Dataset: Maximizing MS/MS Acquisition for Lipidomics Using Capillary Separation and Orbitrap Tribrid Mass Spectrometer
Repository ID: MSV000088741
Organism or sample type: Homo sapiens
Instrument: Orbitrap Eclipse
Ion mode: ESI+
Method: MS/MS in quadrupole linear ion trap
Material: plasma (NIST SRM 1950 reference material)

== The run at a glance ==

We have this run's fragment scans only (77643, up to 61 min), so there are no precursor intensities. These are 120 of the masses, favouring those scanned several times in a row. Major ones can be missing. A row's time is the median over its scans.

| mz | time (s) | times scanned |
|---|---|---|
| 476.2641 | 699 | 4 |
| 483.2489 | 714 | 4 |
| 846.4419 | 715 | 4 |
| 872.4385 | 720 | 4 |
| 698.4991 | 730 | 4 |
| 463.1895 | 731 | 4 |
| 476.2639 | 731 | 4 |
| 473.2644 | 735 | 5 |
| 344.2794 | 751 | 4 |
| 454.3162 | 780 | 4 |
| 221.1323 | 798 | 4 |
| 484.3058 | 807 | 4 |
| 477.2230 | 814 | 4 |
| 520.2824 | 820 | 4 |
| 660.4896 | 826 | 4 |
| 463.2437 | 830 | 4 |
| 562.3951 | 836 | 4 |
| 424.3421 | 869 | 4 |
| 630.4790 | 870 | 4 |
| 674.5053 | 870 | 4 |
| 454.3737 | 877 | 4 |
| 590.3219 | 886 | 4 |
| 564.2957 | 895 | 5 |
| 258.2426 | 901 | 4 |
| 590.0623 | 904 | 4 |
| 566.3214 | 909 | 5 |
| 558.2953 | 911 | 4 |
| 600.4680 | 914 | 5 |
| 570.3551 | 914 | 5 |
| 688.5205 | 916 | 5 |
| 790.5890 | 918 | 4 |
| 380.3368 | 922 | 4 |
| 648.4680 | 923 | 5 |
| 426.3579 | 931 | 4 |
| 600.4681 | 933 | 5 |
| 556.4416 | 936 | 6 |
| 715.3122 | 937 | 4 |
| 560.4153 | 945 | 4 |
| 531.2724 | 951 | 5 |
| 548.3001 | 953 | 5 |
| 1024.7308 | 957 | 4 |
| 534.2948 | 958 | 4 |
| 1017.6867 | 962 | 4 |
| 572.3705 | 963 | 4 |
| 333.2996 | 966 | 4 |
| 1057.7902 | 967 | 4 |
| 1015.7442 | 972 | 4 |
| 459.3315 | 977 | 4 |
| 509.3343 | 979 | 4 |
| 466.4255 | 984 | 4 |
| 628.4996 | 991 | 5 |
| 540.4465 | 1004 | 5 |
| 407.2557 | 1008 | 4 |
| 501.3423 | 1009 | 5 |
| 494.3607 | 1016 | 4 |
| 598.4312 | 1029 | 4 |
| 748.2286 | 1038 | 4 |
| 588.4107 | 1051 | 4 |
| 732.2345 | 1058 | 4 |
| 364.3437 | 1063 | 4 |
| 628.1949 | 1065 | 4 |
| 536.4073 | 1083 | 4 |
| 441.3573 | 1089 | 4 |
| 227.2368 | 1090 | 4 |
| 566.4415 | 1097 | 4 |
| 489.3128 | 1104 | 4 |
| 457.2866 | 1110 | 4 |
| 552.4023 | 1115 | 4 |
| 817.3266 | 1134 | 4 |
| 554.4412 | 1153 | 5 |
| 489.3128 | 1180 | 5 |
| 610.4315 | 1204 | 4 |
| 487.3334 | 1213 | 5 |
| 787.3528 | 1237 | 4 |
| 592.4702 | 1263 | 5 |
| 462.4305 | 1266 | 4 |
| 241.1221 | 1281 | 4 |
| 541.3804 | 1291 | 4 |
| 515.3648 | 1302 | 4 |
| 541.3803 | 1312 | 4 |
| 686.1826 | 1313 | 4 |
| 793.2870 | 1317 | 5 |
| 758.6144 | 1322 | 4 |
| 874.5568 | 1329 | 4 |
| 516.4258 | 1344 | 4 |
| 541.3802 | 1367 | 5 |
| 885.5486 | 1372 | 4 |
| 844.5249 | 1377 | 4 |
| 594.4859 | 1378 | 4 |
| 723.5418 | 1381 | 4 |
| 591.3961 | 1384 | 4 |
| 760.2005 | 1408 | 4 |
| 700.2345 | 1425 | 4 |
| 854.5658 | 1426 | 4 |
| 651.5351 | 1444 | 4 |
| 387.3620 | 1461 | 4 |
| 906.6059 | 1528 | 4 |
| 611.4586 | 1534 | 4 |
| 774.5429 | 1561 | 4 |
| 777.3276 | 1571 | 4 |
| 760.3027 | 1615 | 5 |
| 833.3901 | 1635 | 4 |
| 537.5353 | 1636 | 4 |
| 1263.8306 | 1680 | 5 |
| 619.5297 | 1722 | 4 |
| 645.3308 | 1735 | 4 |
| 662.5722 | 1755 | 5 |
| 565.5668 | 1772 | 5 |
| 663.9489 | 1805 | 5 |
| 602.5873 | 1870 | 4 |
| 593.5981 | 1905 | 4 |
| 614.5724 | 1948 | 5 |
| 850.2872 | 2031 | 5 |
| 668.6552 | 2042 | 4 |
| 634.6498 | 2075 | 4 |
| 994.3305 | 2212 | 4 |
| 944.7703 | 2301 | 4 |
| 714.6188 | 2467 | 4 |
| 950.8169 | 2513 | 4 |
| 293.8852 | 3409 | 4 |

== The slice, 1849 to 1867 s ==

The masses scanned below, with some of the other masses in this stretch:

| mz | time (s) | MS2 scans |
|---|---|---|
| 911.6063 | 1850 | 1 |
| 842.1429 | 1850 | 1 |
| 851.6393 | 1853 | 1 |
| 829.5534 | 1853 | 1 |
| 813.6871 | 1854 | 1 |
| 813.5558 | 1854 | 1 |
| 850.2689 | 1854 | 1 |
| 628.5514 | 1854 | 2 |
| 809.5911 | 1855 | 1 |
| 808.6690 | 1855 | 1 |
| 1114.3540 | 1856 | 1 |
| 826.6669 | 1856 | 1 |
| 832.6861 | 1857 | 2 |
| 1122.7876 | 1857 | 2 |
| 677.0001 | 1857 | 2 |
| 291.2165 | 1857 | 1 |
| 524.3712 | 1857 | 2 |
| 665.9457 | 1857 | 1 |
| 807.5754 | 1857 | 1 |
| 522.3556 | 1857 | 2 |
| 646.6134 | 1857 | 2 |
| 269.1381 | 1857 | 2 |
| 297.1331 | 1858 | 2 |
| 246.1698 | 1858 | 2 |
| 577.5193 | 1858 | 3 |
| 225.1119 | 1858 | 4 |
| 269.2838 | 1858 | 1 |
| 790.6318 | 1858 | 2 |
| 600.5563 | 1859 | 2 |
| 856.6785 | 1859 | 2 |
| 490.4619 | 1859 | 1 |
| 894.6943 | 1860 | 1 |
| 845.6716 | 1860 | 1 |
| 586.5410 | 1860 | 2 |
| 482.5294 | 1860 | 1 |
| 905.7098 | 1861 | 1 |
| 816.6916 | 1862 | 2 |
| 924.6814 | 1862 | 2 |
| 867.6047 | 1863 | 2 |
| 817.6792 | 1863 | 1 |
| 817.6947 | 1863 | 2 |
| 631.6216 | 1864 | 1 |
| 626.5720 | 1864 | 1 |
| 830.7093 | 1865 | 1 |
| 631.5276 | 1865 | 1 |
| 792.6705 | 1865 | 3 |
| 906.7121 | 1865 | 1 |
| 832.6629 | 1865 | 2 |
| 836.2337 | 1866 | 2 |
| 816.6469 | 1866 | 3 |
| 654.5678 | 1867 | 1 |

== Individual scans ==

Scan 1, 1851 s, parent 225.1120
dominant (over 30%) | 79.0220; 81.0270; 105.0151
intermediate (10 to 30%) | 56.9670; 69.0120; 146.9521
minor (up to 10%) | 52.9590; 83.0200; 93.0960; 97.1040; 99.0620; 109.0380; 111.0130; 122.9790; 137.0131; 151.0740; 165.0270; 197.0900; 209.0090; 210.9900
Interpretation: The ion is C12H17O4+. A better scan would help confirm this.

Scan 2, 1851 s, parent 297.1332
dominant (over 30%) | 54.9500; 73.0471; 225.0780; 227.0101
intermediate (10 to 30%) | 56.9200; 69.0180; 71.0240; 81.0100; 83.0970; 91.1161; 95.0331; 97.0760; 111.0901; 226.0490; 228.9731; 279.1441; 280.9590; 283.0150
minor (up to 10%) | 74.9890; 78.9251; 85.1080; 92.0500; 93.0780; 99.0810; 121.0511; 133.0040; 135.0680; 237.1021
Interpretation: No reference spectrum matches. No formula scored well.

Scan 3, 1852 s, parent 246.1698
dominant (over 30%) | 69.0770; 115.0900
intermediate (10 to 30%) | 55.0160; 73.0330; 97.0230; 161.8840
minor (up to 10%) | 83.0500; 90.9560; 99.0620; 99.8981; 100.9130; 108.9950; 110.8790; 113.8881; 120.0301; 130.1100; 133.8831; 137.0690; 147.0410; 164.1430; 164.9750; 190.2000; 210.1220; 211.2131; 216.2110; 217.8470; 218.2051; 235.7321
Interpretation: Tentative composition C12H24NO4+. Much of the strong signal is not assigned to this ion.

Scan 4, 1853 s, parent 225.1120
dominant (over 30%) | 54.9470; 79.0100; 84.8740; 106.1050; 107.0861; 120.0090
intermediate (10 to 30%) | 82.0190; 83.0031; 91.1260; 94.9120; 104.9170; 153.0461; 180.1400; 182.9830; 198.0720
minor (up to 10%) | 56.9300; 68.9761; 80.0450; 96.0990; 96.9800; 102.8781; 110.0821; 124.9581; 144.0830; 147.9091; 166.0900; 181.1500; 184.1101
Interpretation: Tentative composition C12H17O4+. Much of the strong signal is not assigned to this ion.

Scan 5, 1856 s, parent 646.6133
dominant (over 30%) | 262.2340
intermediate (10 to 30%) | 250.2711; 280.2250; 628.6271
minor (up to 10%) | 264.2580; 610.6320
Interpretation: Tentative composition C42H80NO3+. A better scan would help confirm this. Much of the strong signal is not assigned to this ion.

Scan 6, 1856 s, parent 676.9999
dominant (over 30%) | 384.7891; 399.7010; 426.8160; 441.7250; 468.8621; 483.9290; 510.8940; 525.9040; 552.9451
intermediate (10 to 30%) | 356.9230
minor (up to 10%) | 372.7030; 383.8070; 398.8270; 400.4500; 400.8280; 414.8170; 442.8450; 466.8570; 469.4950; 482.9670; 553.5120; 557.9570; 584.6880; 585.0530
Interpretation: Likely inorganic or metal-containing ion.

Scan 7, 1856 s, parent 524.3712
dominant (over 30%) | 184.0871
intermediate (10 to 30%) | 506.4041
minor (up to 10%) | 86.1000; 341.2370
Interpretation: Tentative composition C26H55NO7P+.
Fragment ions: 184.0871 C13H12O+•

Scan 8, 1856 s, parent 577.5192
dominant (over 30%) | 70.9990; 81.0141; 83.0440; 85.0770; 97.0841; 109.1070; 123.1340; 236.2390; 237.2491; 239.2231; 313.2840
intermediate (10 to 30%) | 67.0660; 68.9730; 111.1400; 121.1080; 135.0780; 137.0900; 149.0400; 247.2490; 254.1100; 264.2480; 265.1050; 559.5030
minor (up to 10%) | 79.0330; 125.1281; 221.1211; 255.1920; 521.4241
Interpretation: Tentative composition C37H69O4+. A better scan would help confirm this.

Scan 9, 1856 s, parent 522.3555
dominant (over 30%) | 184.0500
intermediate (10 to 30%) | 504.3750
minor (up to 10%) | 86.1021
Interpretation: The ion is C26H53NO7P+. A better scan would help confirm this.

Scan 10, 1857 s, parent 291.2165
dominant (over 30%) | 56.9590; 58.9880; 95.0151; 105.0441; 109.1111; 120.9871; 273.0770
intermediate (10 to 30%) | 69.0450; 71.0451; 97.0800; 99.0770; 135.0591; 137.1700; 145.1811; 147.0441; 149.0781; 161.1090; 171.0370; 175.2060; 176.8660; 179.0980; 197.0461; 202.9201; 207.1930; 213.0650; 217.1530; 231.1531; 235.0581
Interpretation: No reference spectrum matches. No formula scored well.

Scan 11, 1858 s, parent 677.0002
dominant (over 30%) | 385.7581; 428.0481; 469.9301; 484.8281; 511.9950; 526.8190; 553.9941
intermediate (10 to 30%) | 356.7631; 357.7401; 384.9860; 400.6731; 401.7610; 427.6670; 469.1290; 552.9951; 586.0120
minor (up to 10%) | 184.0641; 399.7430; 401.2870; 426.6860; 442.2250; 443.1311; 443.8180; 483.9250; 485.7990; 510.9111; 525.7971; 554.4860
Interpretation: Likely inorganic or metal-containing ion. A better scan would help confirm this.

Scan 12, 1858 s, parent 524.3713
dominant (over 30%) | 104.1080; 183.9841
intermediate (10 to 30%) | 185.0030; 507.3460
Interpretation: Tentative composition C26H55NO7P+.

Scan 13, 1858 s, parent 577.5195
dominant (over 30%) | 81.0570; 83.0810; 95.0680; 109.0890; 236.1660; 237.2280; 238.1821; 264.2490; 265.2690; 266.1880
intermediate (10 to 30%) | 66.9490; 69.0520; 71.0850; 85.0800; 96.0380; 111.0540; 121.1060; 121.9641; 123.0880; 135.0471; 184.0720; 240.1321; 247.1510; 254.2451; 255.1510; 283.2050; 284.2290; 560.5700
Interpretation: Tentative composition C37H69O4+. A better scan would help confirm this. Much of the strong signal is not assigned to this ion.

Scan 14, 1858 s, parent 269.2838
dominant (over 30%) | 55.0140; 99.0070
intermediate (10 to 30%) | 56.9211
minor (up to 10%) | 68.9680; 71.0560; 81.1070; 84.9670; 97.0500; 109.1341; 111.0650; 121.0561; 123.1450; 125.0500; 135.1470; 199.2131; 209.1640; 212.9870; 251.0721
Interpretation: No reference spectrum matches. No formula scored well.

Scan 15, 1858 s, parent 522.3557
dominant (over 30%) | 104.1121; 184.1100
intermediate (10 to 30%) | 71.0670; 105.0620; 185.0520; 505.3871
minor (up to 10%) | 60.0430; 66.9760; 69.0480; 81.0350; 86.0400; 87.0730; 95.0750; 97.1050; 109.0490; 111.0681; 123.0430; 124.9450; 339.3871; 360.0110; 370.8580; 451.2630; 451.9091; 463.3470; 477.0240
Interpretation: Tentative composition C26H53NO7P+.

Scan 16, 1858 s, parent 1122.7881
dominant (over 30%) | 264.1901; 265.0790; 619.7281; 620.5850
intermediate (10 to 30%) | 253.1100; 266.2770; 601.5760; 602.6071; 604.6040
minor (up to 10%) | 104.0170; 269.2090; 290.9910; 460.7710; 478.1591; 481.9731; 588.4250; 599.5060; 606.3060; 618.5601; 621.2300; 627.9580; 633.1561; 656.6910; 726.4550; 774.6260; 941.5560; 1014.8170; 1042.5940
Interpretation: The ion is C59H112NO18+. A better scan would help confirm this. Much of the strong signal is not assigned to this ion.

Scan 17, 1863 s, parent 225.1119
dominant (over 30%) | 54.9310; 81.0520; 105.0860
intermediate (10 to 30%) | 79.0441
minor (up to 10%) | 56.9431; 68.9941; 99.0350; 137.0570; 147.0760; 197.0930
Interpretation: The ion is C12H17O4+. A better scan would help confirm this. Much of the strong signal is not assigned to this ion.

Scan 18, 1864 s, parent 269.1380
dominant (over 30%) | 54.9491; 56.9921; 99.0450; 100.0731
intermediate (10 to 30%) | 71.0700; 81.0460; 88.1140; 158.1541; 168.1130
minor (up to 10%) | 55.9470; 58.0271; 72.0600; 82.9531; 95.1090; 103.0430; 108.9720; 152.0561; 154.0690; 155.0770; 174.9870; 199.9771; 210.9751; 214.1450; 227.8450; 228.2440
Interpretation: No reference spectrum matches. No formula scored well.

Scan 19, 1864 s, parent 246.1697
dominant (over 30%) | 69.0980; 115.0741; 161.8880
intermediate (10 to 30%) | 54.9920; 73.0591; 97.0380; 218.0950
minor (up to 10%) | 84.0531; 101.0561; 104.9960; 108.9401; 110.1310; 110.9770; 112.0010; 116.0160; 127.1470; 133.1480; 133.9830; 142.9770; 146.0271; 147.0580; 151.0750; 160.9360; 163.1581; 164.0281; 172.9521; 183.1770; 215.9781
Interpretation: Tentative composition C12H24NO4+.

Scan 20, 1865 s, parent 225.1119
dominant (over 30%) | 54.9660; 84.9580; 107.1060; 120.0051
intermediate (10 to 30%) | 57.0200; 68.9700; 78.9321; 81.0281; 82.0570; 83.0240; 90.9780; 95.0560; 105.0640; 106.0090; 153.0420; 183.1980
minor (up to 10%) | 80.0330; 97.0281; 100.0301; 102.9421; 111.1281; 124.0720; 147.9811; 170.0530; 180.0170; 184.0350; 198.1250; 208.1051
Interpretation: The ion is C12H17O4+. A better scan would help confirm this. Much of the strong signal is not assigned to this ion.

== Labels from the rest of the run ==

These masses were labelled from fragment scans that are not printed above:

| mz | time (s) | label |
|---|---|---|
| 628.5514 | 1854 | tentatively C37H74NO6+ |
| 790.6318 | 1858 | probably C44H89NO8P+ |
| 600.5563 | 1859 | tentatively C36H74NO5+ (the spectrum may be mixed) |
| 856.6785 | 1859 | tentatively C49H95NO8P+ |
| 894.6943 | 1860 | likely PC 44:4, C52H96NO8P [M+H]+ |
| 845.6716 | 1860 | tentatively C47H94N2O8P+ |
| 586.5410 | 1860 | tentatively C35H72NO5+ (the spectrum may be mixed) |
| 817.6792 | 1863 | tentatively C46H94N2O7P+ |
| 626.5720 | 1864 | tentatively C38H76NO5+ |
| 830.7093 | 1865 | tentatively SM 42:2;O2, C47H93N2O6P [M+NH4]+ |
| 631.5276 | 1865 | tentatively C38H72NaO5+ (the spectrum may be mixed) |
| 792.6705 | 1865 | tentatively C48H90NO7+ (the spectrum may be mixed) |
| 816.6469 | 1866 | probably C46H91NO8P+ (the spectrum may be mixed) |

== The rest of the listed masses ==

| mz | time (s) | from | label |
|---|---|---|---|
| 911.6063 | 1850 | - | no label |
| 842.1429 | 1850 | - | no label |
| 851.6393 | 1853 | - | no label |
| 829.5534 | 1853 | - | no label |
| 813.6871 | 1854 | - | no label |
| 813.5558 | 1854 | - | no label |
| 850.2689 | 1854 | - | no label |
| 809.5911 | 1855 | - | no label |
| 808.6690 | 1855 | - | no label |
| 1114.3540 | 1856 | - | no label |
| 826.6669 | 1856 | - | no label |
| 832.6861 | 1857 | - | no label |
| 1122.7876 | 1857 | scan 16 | probably C59H112NO18+ (the spectrum may be mixed) |
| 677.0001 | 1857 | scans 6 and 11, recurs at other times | probably an inorganic or metal-containing ion (perhaps background, or a peak's tail) |
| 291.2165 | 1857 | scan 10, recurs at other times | no label (perhaps background, or a peak's tail) |
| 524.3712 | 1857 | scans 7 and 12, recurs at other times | tentatively C26H55NO7P+ (perhaps background, or a peak's tail) |
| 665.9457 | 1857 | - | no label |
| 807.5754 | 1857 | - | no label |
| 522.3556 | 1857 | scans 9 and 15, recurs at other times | probably C26H53NO7P+ (perhaps background, or a peak's tail) |
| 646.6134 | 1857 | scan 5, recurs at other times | tentatively C42H80NO3+ (the spectrum may be mixed) (perhaps background, or a peak's tail) |
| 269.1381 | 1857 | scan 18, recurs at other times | no label (perhaps background, or a peak's tail) |
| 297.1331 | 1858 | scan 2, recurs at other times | no label (perhaps background, or a peak's tail) |
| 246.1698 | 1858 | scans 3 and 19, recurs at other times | tentatively C12H24NO4+ (the spectrum may be mixed) (perhaps background, or a peak's tail) |
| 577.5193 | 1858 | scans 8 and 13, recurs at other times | tentatively C37H69O4+ (perhaps background, or a peak's tail) |
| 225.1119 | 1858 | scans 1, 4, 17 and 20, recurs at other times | probably C12H17O4+ (perhaps background, or a peak's tail) |
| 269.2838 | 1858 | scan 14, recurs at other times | no label (perhaps background, or a peak's tail) |
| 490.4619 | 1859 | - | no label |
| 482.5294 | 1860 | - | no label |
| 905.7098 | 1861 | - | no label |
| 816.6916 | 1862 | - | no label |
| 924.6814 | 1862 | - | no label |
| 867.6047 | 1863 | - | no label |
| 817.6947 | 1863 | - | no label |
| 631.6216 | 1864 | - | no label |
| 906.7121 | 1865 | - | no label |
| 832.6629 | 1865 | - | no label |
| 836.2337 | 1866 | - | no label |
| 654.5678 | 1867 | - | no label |